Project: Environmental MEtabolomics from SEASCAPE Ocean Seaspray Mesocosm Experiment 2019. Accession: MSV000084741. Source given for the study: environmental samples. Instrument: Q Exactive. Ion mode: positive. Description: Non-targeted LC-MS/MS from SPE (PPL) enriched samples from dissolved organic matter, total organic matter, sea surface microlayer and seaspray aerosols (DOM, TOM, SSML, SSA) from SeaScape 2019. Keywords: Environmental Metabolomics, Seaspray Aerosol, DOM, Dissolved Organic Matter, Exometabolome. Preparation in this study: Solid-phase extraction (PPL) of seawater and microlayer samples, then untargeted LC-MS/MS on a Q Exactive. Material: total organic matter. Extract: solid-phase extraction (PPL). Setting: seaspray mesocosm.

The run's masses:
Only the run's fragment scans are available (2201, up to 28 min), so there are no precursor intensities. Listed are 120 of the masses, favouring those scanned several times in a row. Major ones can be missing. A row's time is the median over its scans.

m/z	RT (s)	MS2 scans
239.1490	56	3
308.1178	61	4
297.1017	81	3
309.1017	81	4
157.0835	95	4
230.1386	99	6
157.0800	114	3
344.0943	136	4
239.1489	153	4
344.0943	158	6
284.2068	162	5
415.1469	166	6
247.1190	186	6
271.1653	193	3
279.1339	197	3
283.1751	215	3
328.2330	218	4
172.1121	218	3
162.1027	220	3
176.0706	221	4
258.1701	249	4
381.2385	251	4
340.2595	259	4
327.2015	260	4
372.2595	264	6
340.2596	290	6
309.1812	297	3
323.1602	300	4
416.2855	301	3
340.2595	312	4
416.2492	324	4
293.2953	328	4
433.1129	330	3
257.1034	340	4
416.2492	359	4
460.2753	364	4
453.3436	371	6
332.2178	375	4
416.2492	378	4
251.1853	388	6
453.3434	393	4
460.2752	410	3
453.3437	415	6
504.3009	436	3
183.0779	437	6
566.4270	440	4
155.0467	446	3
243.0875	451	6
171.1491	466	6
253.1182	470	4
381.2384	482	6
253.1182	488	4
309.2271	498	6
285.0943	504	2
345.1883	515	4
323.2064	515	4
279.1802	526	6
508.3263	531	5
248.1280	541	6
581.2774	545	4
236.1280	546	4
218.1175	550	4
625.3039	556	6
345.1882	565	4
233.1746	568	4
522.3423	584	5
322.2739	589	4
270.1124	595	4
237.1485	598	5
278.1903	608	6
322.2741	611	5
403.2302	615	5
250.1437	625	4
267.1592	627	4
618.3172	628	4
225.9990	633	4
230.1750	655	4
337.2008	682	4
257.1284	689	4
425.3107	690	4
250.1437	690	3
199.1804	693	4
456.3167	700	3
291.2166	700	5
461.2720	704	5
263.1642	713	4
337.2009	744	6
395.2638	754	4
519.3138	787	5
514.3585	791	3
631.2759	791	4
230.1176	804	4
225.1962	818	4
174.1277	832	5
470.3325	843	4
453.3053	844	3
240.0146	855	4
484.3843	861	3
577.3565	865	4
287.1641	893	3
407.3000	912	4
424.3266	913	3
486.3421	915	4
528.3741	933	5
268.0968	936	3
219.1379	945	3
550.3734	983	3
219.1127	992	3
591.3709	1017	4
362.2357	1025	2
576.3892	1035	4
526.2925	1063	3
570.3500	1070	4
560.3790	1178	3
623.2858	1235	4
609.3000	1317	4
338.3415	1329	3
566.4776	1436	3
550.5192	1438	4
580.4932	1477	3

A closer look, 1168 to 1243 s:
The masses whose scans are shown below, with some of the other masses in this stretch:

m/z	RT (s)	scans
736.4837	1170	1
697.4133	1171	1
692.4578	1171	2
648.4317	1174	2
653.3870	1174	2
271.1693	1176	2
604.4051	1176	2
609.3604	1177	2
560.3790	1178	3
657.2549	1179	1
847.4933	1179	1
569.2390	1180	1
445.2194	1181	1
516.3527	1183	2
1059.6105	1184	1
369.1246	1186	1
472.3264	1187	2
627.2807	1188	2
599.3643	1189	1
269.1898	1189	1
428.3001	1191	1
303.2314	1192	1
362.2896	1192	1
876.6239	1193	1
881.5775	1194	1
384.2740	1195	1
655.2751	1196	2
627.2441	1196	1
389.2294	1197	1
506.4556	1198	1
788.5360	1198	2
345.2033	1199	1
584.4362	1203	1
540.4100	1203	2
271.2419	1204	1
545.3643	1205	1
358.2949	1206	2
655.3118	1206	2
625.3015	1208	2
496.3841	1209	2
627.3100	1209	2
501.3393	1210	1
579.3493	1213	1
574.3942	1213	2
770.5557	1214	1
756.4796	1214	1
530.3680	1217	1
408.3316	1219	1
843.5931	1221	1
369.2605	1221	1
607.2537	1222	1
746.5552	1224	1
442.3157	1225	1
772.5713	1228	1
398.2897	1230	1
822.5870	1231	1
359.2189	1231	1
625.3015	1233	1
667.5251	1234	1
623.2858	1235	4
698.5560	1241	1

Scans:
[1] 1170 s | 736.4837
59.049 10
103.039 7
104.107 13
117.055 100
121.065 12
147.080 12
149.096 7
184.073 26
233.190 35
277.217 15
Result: Likely formula C37H66O13 ([M+NH4]+, ion C37H70NO13+).
Structure candidates for C37H66O13 [M+NH4]+, most likely first: CCCCCCCCc1ccc(OCCOCCOCCOCCOCCOCCOCCOCCOCCOCCOCC(=O)OC)cc1: 0.21 | COC(=O)COCCOCCOCCOCCOCCOCCOCCOCCOCCOCCOc1ccc(C(C)(C)CC(C)(C)C)cc1 (in silico): 0.07 | something else: 0.72
Assigned peaks: 277.217: C18H29O2+ | 233.190: C16H25O+ | 149.096: C10H13O+ | 147.080: C10H11O+ | 121.065: C8H9O+ | 117.055: C5H9O3+ | 103.039: C4H7O3+ | 59.049: C3H7O+

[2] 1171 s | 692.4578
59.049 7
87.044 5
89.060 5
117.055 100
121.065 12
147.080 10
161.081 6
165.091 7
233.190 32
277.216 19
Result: Likely formula C35H62O12 ([M+NH4]+, ion C35H66NO12+). Likely class: Benzene and substituted derivatives.
Structure candidates for C35H62O12 [M+NH4]+, most likely first: COC(=O)COCCOCCOCCOCCOCCOCCOCCOCCOCCOc1ccc(C(C)(C)CC(C)(C)C)cc1 (in silico): 0.20 | CCCCCCCCc1ccc(OCCOCCOCCOCCOCCOCCOCCOCCOCCOCC(=O)OC)cc1: 0.06 | something else: 0.74
Assigned peaks: 277.216: C18H29O2+ | 233.190: C16H25O+ | 165.091: C10H13O2+ | 161.081: C7H13O4+ | 147.080: C10H11O+ | 121.065: C8H9O+ | 117.055: C5H9O3+ | 89.060: C4H9O2+ | 87.044: C4H7O2+ | 59.049: C3H7O+

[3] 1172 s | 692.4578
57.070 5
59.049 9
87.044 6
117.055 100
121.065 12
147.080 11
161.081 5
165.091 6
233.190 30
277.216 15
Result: Likely formula C35H62O12 ([M+NH4]+, ion C35H66NO12+). Likely class: Benzene and substituted derivatives.
Structure candidates for C35H62O12 [M+NH4]+, most likely first: COC(=O)COCCOCCOCCOCCOCCOCCOCCOCCOCCOc1ccc(C(C)(C)CC(C)(C)C)cc1 (in silico): 0.20 | CCCCCCCCc1ccc(OCCOCCOCCOCCOCCOCCOCCOCCOCCOCC(=O)OC)cc1: 0.06 | something else: 0.74
Assigned peaks: 277.216: C18H29O2+ | 233.190: C16H25O+ | 165.091: C10H13O2+ | 161.081: C7H13O4+ | 147.080: C10H11O+ | 121.065: C8H9O+ | 117.055: C5H9O3+ | 87.044: C4H7O2+ | 59.049: C3H7O+ | 57.070: C4H9+

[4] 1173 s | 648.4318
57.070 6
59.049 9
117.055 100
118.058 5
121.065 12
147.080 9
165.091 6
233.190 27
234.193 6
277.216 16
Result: Likely formula C33H58O11 ([M+NH4]+, ion C33H62NO11+). Likely class: Benzene and substituted derivatives.
Structure candidates for C33H58O11 [M+NH4]+, most likely first: COC(=O)COCCOCCOCCOCCOCCOCCOCCOCCOc1ccc(C(C)(C)CC(C)(C)C)cc1 (in silico): 0.19 | CCCCCCCCc1ccc(OCCOCCOCCOCCOCCOCCOCCOCCOCC(=O)OC)cc1: 0.04 | something else: 0.77
Assigned peaks: 277.216: C18H29O2+ | 233.190: C16H25O+ | 165.091: C10H13O2+ | 147.080: C10H11O+ | 121.065: C8H9O+ | 117.055: C5H9O3+ | 59.049: C3H7O+ | 57.070: C4H9+

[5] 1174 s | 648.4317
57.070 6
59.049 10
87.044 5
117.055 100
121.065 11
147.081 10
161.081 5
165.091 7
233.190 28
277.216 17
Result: Likely formula C33H58O11 ([M+NH4]+, ion C33H62NO11+). Likely class: Benzene and substituted derivatives.
Structure candidates for C33H58O11 [M+NH4]+, most likely first: COC(=O)COCCOCCOCCOCCOCCOCCOCCOCCOc1ccc(C(C)(C)CC(C)(C)C)cc1 (in silico): 0.19 | CCCCCCCCc1ccc(OCCOCCOCCOCCOCCOCCOCCOCCOCC(=O)OC)cc1: 0.04 | something else: 0.77
Assigned peaks: 277.216: C18H29O2+ | 233.190: C16H25O+ | 165.091: C10H13O2+ | 161.081: C7H13O4+ | 147.081: C10H11O+ | 121.065: C8H9O+ | 117.055: C5H9O3+ | 87.044: C4H7O2+ | 59.049: C3H7O+ | 57.070: C4H9+

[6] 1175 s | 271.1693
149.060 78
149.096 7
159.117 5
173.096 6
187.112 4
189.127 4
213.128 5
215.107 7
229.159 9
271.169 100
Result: Composition C18H23O2+; not identified further.
Assigned peaks: 271.169: precursor | 229.159: C16H21O+ loss of C2H2O | 215.107: C14H15O2+ loss of C4H8 | 213.128: C15H17O+ loss of C3H6O | 189.127: C13H17O+ loss of C5H6O | 187.112: C13H15O+ loss of C5H8O | 173.096: C12H13O+ loss of C6H10O | 159.117: C12H15+ | 149.096: C10H13O+ | 149.060: C9H9O2+

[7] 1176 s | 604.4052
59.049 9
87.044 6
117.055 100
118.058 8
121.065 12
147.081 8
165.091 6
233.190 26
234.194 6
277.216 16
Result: Likely formula C31H54O10 ([M+NH4]+, ion C31H58NO10+). Likely class: Benzene and substituted derivatives.
Structure candidates for C31H54O10 [M+NH4]+, most likely first: COC(=O)COCCOCCOCCOCCOCCOCCOCCOc1ccc(C(C)(C)CC(C)(C)C)cc1 (in silico): 0.17 | CCCCCCCCc1ccc(OCCOCCOCCOCCOCCOCCOCCOCC(=O)OC)cc1: 0.10 | something else: 0.73
Assigned peaks: 277.216: C18H29O2+ | 233.190: C16H25O+ | 165.091: C10H13O2+ | 147.081: C10H11O+ | 121.065: C8H9O+ | 117.055: C5H9O3+ | 87.044: C4H7O2+ | 59.049: C3H7O+

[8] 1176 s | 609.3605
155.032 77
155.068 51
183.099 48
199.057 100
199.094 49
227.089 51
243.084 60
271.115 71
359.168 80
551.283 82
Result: Comes out with scan 7, and together they fit one molecule, C31H54O10, as [M+NH4]+ there and [M+Na]+ here. That would make the ion C31H54NaO10+.
Structure candidates for C31H54O10 [M+Na]+, most likely first: CCCCCCCCc1ccc(OCCOCCOCCOCCOCCOCCOCCOCC(=O)OC)cc1: 0.16 | COC(=O)COCCOCCOCCOCCOCCOCCOCCOc1ccc(C(C)(C)CC(C)(C)C)cc1 (in silico): 0.07 | something else: 0.77
Assigned peaks: 551.283: C27H44NaO10+ loss of C4H10 | 359.168: C15H28NaO8+ | 271.115: C11H20NaO6+ | 243.084: C9H16NaO6+ | 227.089: C9H16NaO5+ | 199.094: C8H16NaO4+ | 199.057: C7H12NaO5+ | 183.099: C8H16NaO3+ | 155.068: C6H12NaO3+ | 155.032: C5H8NaO4+

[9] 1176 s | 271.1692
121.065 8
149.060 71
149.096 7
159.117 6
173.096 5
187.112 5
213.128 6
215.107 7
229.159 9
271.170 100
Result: Composition C18H23O2+; not identified further.
Assigned peaks: 271.170: precursor | 229.159: C16H21O+ loss of C2H2O | 215.107: C14H15O2+ loss of C4H8 | 213.128: C15H17O+ loss of C3H6O | 187.112: C13H15O+ loss of C5H8O | 173.096: C12H13O+ loss of C6H10O | 159.117: C12H15+ | 149.096: C10H13O+ | 149.060: C9H9O2+ | 121.065: C8H9O+

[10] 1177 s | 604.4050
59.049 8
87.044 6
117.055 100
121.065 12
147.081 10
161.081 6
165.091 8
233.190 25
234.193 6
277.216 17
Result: Likely formula C31H54O10 ([M+NH4]+, ion C31H58NO10+). Likely class: Benzene and substituted derivatives.
Structure candidates for C31H54O10 [M+NH4]+, most likely first: COC(=O)COCCOCCOCCOCCOCCOCCOCCOc1ccc(C(C)(C)CC(C)(C)C)cc1 (in silico): 0.17 | CCCCCCCCc1ccc(OCCOCCOCCOCCOCCOCCOCCOCC(=O)OC)cc1: 0.10 | something else: 0.73
Assigned peaks: 277.216: C18H29O2+ | 233.190: C16H25O+ | 165.091: C10H13O2+ | 161.081: C7H13O4+ | 147.081: C10H11O+ | 121.065: C8H9O+ | 117.055: C5H9O3+ | 87.044: C4H7O2+ | 59.049: C3H7O+

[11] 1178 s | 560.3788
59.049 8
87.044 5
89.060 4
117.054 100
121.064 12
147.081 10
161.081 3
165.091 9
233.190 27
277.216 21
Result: Likely formula C29H50O9 ([M+NH4]+, ion C29H54NO9+). Likely class: Benzene and substituted derivatives.
Structure candidates for C29H50O9 [M+NH4]+, most likely first: COC(=O)COCCOCCOCCOCCOCCOCCOc1ccc(C(C)(C)CC(C)(C)C)cc1 (in silico): 0.22 | CCCCCCCCc1ccc(OCCOCCOCCOCCOCCOCCOCC(=O)OC)cc1: 0.04 | something else: 0.74
Assigned peaks: 277.216: C18H29O2+ | 233.190: C16H25O+ | 165.091: C10H13O2+ | 147.081: C10H11O+ | 121.064: C8H9O+ | 117.054: C5H9O3+ | 87.044: C4H7O2+ | 59.049: C3H7O+

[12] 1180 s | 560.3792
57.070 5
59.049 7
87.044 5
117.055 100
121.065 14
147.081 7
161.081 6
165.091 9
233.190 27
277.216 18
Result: Likely formula C29H50O9 ([M+NH4]+, ion C29H54NO9+). Likely class: Benzene and substituted derivatives.
Structure candidates for C29H50O9 [M+NH4]+, most likely first: COC(=O)COCCOCCOCCOCCOCCOCCOc1ccc(C(C)(C)CC(C)(C)C)cc1 (in silico): 0.22 | CCCCCCCCc1ccc(OCCOCCOCCOCCOCCOCCOCC(=O)OC)cc1: 0.04 | something else: 0.74
Assigned peaks: 277.216: C18H29O2+ | 233.190: C16H25O+ | 165.091: C10H13O2+ | 161.081: C7H13O4+ | 147.081: C10H11O+ | 121.065: C8H9O+ | 117.055: C5H9O3+ | 87.044: C4H7O2+ | 59.049: C3H7O+ | 57.070: C4H9+

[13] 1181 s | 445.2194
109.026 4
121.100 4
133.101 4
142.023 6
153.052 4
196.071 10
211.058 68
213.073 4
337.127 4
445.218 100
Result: Likely formula C23H34O7 ([M+Na]+, ion C23H34NaO7+).
Assigned peaks: 445.218: precursor | 213.073: C8H14NaO5+ | 211.058: C8H12NaO5+ | 153.052: C6H10NaO3+ | 133.101: C10H13+ | 121.100: C9H13+ | 109.026: C4H6NaO2+

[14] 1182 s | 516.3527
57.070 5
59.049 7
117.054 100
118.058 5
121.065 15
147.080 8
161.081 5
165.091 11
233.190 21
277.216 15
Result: Likely formula C27H46O8 ([M+NH4]+, ion C27H50NO8+). Likely class: Benzene and substituted derivatives.
Structure candidates for C27H46O8 [M+NH4]+, most likely first: COC(=O)COCCOCCOCCOCCOCCOc1ccc(C(C)(C)CC(C)(C)C)cc1 (in silico): 0.23 | something else: 0.77
Assigned peaks: 277.216: C18H29O2+ | 233.190: C16H25O+ | 165.091: C10H13O2+ | 161.081: C7H13O4+ | 147.080: C10H11O+ | 121.065: C8H9O+ | 117.054: C5H9O3+ | 59.049: C3H7O+ | 57.070: C4H9+

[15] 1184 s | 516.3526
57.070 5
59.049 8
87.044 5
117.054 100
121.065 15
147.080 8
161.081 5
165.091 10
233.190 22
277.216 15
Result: Likely formula C27H46O8 ([M+NH4]+, ion C27H50NO8+). Likely class: Benzene and substituted derivatives.
Structure candidates for C27H46O8 [M+NH4]+, most likely first: COC(=O)COCCOCCOCCOCCOCCOc1ccc(C(C)(C)CC(C)(C)C)cc1 (in silico): 0.23 | something else: 0.77
Assigned peaks: 277.216: C18H29O2+ | 233.190: C16H25O+ | 165.091: C10H13O2+ | 161.081: C7H13O4+ | 147.080: C10H11O+ | 121.065: C8H9O+ | 117.054: C5H9O3+ | 87.044: C4H7O2+ | 59.049: C3H7O+ | 57.070: C4H9+

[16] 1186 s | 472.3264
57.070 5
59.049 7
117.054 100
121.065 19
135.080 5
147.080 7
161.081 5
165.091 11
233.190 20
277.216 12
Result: Composition C25H46NO7+; not identified further. Likely class: Benzene and substituted derivatives.
Assigned peaks: 277.216: C18H29O2+ | 233.190: C16H25O+ | 165.091: C10H13O2+ | 161.081: C7H13O4+ | 147.080: C10H11O+ | 135.080: C9H11O+ | 121.065: C8H9O+ | 117.054: C5H9O3+ | 59.049: C3H7O+ | 57.070: C4H9+

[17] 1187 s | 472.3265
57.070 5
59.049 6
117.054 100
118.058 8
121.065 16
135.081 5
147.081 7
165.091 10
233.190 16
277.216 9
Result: Likely formula C25H42O7 ([M+NH4]+, ion C25H46NO7+). Likely class: Benzene and substituted derivatives.
Structure candidates for C25H42O7 [M+NH4]+, most likely first: COC(=O)COCCOCCOCCOCCOc1ccc(C(C)(C)CC(C)(C)C)cc1 (in silico): 0.21 | CCCCCCCCc1ccc(OCCOCCOCCOCCOCC(=O)OC)cc1: 0.04 | something else: 0.75
Assigned peaks: 277.216: C18H29O2+ | 233.190: C16H25O+ | 165.091: C10H13O2+ | 147.081: C10H11O+ | 135.081: C9H11O+ | 121.065: C8H9O+ | 117.054: C5H9O3+ | 59.049: C3H7O+ | 57.070: C4H9+

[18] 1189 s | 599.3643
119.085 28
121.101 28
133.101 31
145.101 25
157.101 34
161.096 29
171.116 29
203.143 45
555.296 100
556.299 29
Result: Small ions: 171.116 C13H15+, 157.101 C12H13+, 145.101 C11H13+, 133.101 C10H13+, 121.101 C9H13+, 119.085 C9H11+. No formula scored well. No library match.

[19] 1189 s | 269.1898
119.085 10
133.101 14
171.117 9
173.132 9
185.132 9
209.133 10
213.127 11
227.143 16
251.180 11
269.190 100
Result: Composition C19H25O+; not identified further.
Assigned peaks: 269.190: precursor | 251.180: C19H23+ loss of H2O | 227.143: C16H19O+ loss of C3H6 | 213.127: C15H17O+ loss of C4H8 | 209.133: C16H17+ loss of C3H8O | 185.132: C14H17+ loss of C5H8O | 173.132: C13H17+ loss of C6H8O | 171.117: C13H15+ loss of C6H10O | 133.101: C10H13+ | 119.085: C9H11+

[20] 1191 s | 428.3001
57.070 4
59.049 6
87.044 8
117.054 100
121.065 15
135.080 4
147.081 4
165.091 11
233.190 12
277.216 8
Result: Likely formula C23H38O6 ([M+NH4]+, ion C23H42NO6+). Likely class: Benzene and substituted derivatives.
Structure candidates for C23H38O6 [M+NH4]+, most likely first: COC(=O)COCCOCCOCCOc1ccc(C(C)(C)CC(C)(C)C)cc1 (in silico): 0.20 | CCCCCCCCc1ccc(OCCOCCOCCOCC(=O)OC)cc1: 0.04 | something else: 0.76
Assigned peaks: 277.216: C18H29O2+ | 233.190: C16H25O+ | 165.091: C10H13O2+ | 135.080: C9H11O+ | 121.065: C8H9O+ | 117.054: C5H9O3+ | 87.044: C4H7O2+ | 59.049: C3H7O+ | 57.070: C4H9+

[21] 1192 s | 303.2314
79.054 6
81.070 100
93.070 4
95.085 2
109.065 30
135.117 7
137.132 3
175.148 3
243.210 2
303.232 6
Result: Composition C20H31O2+; not identified further.
Assigned peaks: 303.232: precursor | 135.117: C10H15+ | 109.065: C7H9O+ | 81.070: C6H9+ | 79.054: C6H7+

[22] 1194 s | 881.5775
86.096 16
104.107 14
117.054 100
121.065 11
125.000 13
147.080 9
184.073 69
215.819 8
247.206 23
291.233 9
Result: Small ions: 121.065 C8H9O+, 117.054 C5H9O3+, 104.107 C5H14NO+, 86.096 C5H12N+. No formula scored well. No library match.

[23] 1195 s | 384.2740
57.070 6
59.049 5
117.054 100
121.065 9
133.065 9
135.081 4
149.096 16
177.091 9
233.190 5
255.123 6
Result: Composition C21H38NO5+; not identified further. Likely class: Benzene and substituted derivatives.
Assigned peaks: 255.123: C13H19O5+ | 233.190: C16H25O+ | 177.091: C11H13O2+ | 149.096: C10H13O+ | 133.065: C9H9O+ | 121.065: C8H9O+ | 117.054: C5H9O3+ | 59.049: C3H7O+ | 57.070: C4H9+

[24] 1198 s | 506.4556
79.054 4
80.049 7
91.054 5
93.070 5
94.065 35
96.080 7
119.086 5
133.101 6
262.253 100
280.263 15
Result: Likely the lipid Cer 32:3;O2 (C32H59NO3, [M+H]+).
Assigned peaks: 280.263: C18H34NO+ | 262.253: C18H32N+ | 133.101: C10H13+ | 119.086: C9H11+ | 96.080: C6H10N+ | 94.065: C6H8N+ | 93.070: C7H9+ | 91.054: C7H7+ | 80.049: C5H6N+ | 79.054: C6H7+

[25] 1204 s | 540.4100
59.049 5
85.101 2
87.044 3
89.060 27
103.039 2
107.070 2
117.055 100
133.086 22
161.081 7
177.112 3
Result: [M+NH4]+ of C27H54O9; probably CCCCCCCCCCCCOCCOCCOCCOCCOCCOCCOCC(=O)OC or a near isomer. Likely class: Carboxylic acids and derivatives.
Assigned peaks: 161.081: C7H13O4+ | 133.086: C6H13O3+ | 117.055: C5H9O3+ | 89.060: C4H9O2+ | 59.049: C3H7O+

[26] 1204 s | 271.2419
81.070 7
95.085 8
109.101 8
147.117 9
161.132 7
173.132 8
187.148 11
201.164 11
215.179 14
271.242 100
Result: Composition C20H31+; not identified further.
Assigned peaks: 271.242: precursor | 215.179: C16H23+ loss of C4H8 | 201.164: C15H21+ loss of C5H10 | 187.148: C14H19+ loss of C6H12 | 173.132: C13H17+ loss of C7H14 | 161.132: C12H17+ | 147.117: C11H15+ | 109.101: C8H13+ | 95.085: C7H11+ | 81.070: C6H9+

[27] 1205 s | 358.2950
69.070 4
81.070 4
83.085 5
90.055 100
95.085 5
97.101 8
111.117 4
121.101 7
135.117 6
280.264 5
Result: Composition C20H40NO4+; not identified further. Likely class: Carboxylic acids and derivatives.
Assigned peaks: 280.264: C18H34NO+ loss of C2H6O3 | 135.117: C10H15+ | 121.101: C9H13+ | 97.101: C7H13+ | 95.085: C7H11+ | 90.055: C3H8NO2+ | 83.085: C6H11+

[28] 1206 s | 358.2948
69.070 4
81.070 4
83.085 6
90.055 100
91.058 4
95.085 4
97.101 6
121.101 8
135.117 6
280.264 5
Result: Composition C20H40NO4+; not identified further. Likely class: Carboxylic acids and derivatives.
Assigned peaks: 280.264: C18H34NO+ loss of C2H6O3 | 135.117: C10H15+ | 121.101: C9H13+ | 97.101: C7H13+ | 95.085: C7H11+ | 90.055: C3H8NO2+ | 83.085: C6H11+

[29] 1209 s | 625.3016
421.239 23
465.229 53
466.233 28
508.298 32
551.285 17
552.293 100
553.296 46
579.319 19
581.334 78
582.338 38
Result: Composition C36H41N4O6+; not identified further. A better scan would help confirm this.

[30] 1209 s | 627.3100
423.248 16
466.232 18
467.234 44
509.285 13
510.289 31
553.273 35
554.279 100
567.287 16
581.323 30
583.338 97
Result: Tentative composition C36H41N4O6+. What was isolated is the M+2 isotope of that ion.

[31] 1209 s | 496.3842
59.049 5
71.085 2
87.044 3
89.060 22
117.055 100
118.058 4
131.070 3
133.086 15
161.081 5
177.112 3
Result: [M+NH4]+ of C25H50O8; probably CCCCCCCCCCCCOCCOCCOCCOCCOCCOCC(=O)OC or a near isomer. Likely class: Carboxylic acids and derivatives.
Assigned peaks: 161.081: C7H13O4+ | 133.086: C6H13O3+ | 117.055: C5H9O3+ | 89.060: C4H9O2+ | 59.049: C3H7O+

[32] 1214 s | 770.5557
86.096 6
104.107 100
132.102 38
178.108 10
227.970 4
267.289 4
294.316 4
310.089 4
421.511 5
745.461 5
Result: Tentative composition C46H76NO8+.
Assigned peaks: 294.316: C20H40N+ | 178.108: C7H16NO4+ | 132.102: C6H14NO2+ | 104.107: C5H14NO+ | 86.096: C5H12N+

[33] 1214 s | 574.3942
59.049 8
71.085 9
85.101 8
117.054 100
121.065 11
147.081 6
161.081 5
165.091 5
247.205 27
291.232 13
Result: [M+NH4]+ of C30H52O9; a weak lead is CCCCCCCCCc1ccc(OCCOCCOCCOCCOCCOCCOCC(=O)OC)cc1 or something close to it. Likely class: Phenol ethers.
Structure candidates for C30H52O9 [M+NH4]+, most likely first: CCCCCCCCCc1ccc(OCCOCCOCCOCCOCCOCCOCC(=O)OC)cc1: 0.41 | CCCCCCCCCc1ccc(OCCOCCOCCOCCOCCOCCOCCC(=O)O)cc1: 0.19 | something else: 0.40
Assigned peaks: 291.232: C19H31O2+ | 247.205: C17H27O+ | 165.091: C10H13O2+ | 161.081: C7H13O4+ | 147.081: C10H11O+ | 121.065: C8H9O+ | 117.054: C5H9O3+ | 85.101: C6H13+ | 71.085: C5H11+ | 59.049: C3H7O+

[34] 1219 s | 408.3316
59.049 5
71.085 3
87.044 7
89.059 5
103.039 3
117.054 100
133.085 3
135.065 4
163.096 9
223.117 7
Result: Likely formula C21H42O6 ([M+NH4]+, ion C21H46NO6+). Likely class: Carboxylic acids and derivatives.
Structure candidates for C21H42O6 [M+NH4]+, most likely first: methyl 2-[2-[2-(2-dodecoxyethoxy)ethoxy]ethoxy]acetate, CCCCCCCCCCCCOCCOCCOCCOCC(=O)OC: 0.58 | something else: 0.42
Assigned peaks: 223.117: C9H19O6+ | 163.096: C7H15O4+ | 135.065: C5H11O4+ | 117.054: C5H9O3+ | 87.044: C4H7O2+ | 59.049: C3H7O+

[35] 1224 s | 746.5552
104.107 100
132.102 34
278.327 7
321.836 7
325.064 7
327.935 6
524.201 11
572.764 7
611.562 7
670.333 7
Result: Likely formula C44H75NO8 ([M+H]+, ion C44H76NO8+). A better scan would help confirm this.
Assigned peaks: 132.102: C6H14NO2+ | 104.107: C5H14NO+

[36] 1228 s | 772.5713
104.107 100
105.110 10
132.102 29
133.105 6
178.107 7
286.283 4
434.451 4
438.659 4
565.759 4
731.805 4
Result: Small ions: 132.102 C6H14NO2+, 104.107 C5H14NO+. Often a marker: 104.107 (choline); isomers are possible. No formula scored well. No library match.

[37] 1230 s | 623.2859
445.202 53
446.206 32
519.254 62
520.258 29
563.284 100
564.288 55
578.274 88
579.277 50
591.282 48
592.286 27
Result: Tentative composition C36H39N4O6+. A better scan would help confirm this.

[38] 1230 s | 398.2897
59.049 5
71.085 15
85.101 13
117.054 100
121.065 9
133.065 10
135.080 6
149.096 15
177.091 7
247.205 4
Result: Likely formula C22H36O5 ([M+NH4]+, ion C22H40NO5+).
Assigned peaks: 247.205: C17H27O+ | 177.091: C11H13O2+ | 149.096: C10H13O+ | 135.080: C9H11O+ | 133.065: C9H9O+ | 121.065: C8H9O+ | 117.054: C5H9O3+ | 85.101: C6H13+ | 71.085: C5H11+ | 59.049: C3H7O+

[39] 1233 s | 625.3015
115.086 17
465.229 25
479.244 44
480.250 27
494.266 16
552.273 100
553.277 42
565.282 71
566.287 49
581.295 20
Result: Precursor loses C6H10O4 to 479.244. Small ions: 115.086 C5H11N2O+. No formula scored well. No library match.

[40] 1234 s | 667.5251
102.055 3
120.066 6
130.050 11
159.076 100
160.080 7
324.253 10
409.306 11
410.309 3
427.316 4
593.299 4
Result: Likely formula C38H70N2O7 ([M+H]+, ion C38H71N2O7+). Likely class: Carboxylic acids and derivatives.
Structure candidates for C38H70N2O7 [M+H]+, most likely first: COC(=O)C(CO)NC(=O)CNC(=O)CC(CCCCCCCCCCCC(C)C)OC(=O)CCC=CCCCCCCCC(C)C: 0.30 | CC(C)CCCCCCCC=CCCC(=O)OC(CCCCCCCCCCCC(C)C)CC(=O)NCC(=O)NC(C(=O)O)C(C)O (in silico): 0.04 | something else: 0.66
Assigned peaks: 409.306: C23H41N2O4+ | 324.253: C19H34NO3+ | 159.076: C6H11N2O3+ | 130.050: C5H8NO3+ | 120.066: C4H10NO3+

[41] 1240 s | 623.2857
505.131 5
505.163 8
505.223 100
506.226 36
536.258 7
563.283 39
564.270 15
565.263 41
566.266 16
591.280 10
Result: Tentative composition C36H39N4O6+. A better scan would help confirm this.

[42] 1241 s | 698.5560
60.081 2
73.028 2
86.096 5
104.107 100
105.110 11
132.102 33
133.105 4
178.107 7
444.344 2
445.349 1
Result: Likely formula C40H75NO8 ([M+H]+, ion C40H76NO8+). Likely class: Glycerolipids.
Assigned peaks: 178.107: C7H16NO4+ | 132.102: C6H14NO2+ | 104.107: C5H14NO+ | 86.096: C5H12N+

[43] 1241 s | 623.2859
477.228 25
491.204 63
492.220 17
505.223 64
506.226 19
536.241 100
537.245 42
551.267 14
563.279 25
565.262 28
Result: Tentative composition C36H39N4O6+. A better scan would help confirm this.
Structure candidates for C36H38N4O6 [M+H]+, most likely first: C=Cc1c2[nH]c(c1C)C=C1NC(=C3c4[nH]c(c(C)c4C(=O)C3C(=O)OC)C=c3[nH]c(c(C=O)c3CC)=C2)C(CCC(=O)OC)C1C: 0.10 | CC1=C(CCC(=O)O)c2cc3nc(cc4[nH]c(cc5[nH]c(cc1n2)c(C)c5C(C)C=O)c(C)c4C(C)C=O)C(C)=C3CCC(=O)O: 0.04 | something else: 0.86
Assigned peaks: 563.279: C35H37N3O4+• | 536.241: C32H32N4O4+• | 505.223: C31H29N4O3+ | 492.220: C35H28N2O+• | 491.204: C27H29N3O6+• | 477.228: C30H29N4O2+

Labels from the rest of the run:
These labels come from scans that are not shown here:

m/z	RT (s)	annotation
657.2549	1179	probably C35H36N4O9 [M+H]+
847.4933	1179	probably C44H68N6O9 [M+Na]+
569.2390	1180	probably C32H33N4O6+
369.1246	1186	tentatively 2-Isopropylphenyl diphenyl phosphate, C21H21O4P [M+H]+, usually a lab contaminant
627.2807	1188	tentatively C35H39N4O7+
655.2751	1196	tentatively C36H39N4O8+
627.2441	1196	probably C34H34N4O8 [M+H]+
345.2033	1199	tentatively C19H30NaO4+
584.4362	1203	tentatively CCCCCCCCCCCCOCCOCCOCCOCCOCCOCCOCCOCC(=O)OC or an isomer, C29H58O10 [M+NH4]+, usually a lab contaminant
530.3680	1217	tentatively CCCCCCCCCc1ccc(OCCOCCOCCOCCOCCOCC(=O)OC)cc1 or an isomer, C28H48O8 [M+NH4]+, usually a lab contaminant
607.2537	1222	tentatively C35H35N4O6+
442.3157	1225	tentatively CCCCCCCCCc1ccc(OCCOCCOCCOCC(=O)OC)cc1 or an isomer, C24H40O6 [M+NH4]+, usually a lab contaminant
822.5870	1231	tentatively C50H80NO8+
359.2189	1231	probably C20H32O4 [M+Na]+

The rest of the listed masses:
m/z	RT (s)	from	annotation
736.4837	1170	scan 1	probably C37H66O13 [M+NH4]+, in a PEG-type series, so probably a contaminant
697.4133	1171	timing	probably [M+Na]+ of the molecule that gives 692.4578 (C35H62O12), in a PEG-type series, so probably a contaminant
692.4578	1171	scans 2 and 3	probably C35H62O12 [M+NH4]+, in a PEG-type series, so probably a contaminant
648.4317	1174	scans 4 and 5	probably C33H58O11 [M+NH4]+, in a PEG-type series, so probably a contaminant
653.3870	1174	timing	probably [M+Na]+ of the molecule that gives 648.4317 (C33H58O11), in a PEG-type series, so probably a contaminant
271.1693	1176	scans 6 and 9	C18H23O2+
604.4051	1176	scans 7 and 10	probably C31H54O10 [M+NH4]+, in a PEG-type series, so probably a contaminant
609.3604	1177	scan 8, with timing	probably [M+Na]+ of the molecule that gives 604.4051 (C31H54O10), in a PEG-type series, so probably a contaminant
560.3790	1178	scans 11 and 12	probably C29H50O9 [M+NH4]+, in a PEG-type series, so probably a contaminant
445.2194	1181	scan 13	probably C23H34O7 [M+Na]+
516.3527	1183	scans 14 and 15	probably C27H46O8 [M+NH4]+, in a PEG-type series, so probably a contaminant
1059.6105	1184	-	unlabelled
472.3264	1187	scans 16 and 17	probably C25H42O7 [M+NH4]+, in a PEG-type series, so probably a contaminant
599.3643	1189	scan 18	unlabelled
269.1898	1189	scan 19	C19H25O+
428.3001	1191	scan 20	probably C23H38O6 [M+NH4]+, in a PEG-type series, so probably a contaminant
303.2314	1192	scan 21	C20H31O2+
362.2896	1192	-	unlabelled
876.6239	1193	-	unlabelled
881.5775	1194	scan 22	unlabelled
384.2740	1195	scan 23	C21H38NO5+, in a PEG-type series, so probably a contaminant
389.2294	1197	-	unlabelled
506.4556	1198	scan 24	likely Cer 32:3;O2, C32H59NO3 [M+H]+
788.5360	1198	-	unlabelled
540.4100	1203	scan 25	likely CCCCCCCCCCCCOCCOCCOCCOCCOCCOCCOCC(=O)OC or an isomer, C27H54O9 [M+NH4]+, usually a lab contaminant
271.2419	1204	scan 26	C20H31+
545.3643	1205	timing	probably [M+Na]+ of the molecule that gives 540.4100 (likely CCCCCCCCCCCCOCCOCCOCCOCCOCCOCCOCC(=O)OC or an isomer), usually a lab contaminant
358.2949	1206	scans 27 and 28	C20H40NO4+
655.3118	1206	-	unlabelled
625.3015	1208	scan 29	probably C36H41N4O6+
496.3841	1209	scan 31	likely CCCCCCCCCCCCOCCOCCOCCOCCOCCOCC(=O)OC or an isomer, C25H50O8 [M+NH4]+, usually a lab contaminant
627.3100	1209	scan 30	perhaps an isotope peak of C36H41N4O6+
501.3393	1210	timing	probably [M+Na]+ of the molecule that gives 496.3841 (likely CCCCCCCCCCCCOCCOCCOCCOCCOCCOCC(=O)OC or an isomer), usually a lab contaminant
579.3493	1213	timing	probably [M+Na]+ of the molecule that gives 574.3942 (C30H52O9), usually a lab contaminant
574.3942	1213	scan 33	tentatively CCCCCCCCCc1ccc(OCCOCCOCCOCCOCCOCCOCC(=O)OC)cc1 or an isomer, C30H52O9 [M+NH4]+, usually a lab contaminant
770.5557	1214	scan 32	tentatively C46H76NO8+
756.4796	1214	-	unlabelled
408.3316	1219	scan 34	probably C21H42O6 [M+NH4]+
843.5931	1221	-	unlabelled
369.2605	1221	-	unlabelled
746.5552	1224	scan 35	probably C44H75NO8 [M+H]+
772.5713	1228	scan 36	unlabelled
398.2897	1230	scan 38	probably C22H36O5 [M+NH4]+
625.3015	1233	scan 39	unlabelled
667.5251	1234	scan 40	probably C38H70N2O7 [M+H]+
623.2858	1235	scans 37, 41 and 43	tentatively C36H39N4O6+
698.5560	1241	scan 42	probably C40H75NO8 [M+H]+

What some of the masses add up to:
- At 1171 s, 2 masses probably come from one molecule, C35H62O12, in a PEG-type series, so probably a contaminant: 692.4578 [M+NH4]+ and 697.4133 [M+Na]+.
- At 1174 s, 2 masses probably come from one molecule, C33H58O11, in a PEG-type series, so probably a contaminant: 648.4317 [M+NH4]+ and 653.3870 [M+Na]+.
- At 1176 s, 2 masses probably come from one molecule, C31H54O10, in a PEG-type series, so probably a contaminant: 604.4051 [M+NH4]+ and 609.3604 [M+Na]+.
- At 1203 s, 2 masses probably come from one molecule, likely CCCCCCCCCCCCOCCOCCOCCOCCOCCOCCOCC(=O)OC or an isomer (C27H54O9), usually a lab contaminant: 540.4100 [M+NH4]+ and 545.3643 [M+Na]+.
- At 1209 s, 2 masses probably come from one molecule, likely CCCCCCCCCCCCOCCOCCOCCOCCOCCOCC(=O)OC or an isomer (C25H50O8), usually a lab contaminant: 496.3841 [M+NH4]+ and 501.3393 [M+Na]+.
- At 1213 s, 2 masses probably come from one molecule, tentatively CCCCCCCCCc1ccc(OCCOCCOCCOCCOCCOCCOCC(=O)OC)cc1 or an isomer (C30H52O9), usually a lab contaminant: 574.3942 [M+NH4]+ and 579.3493 [M+Na]+.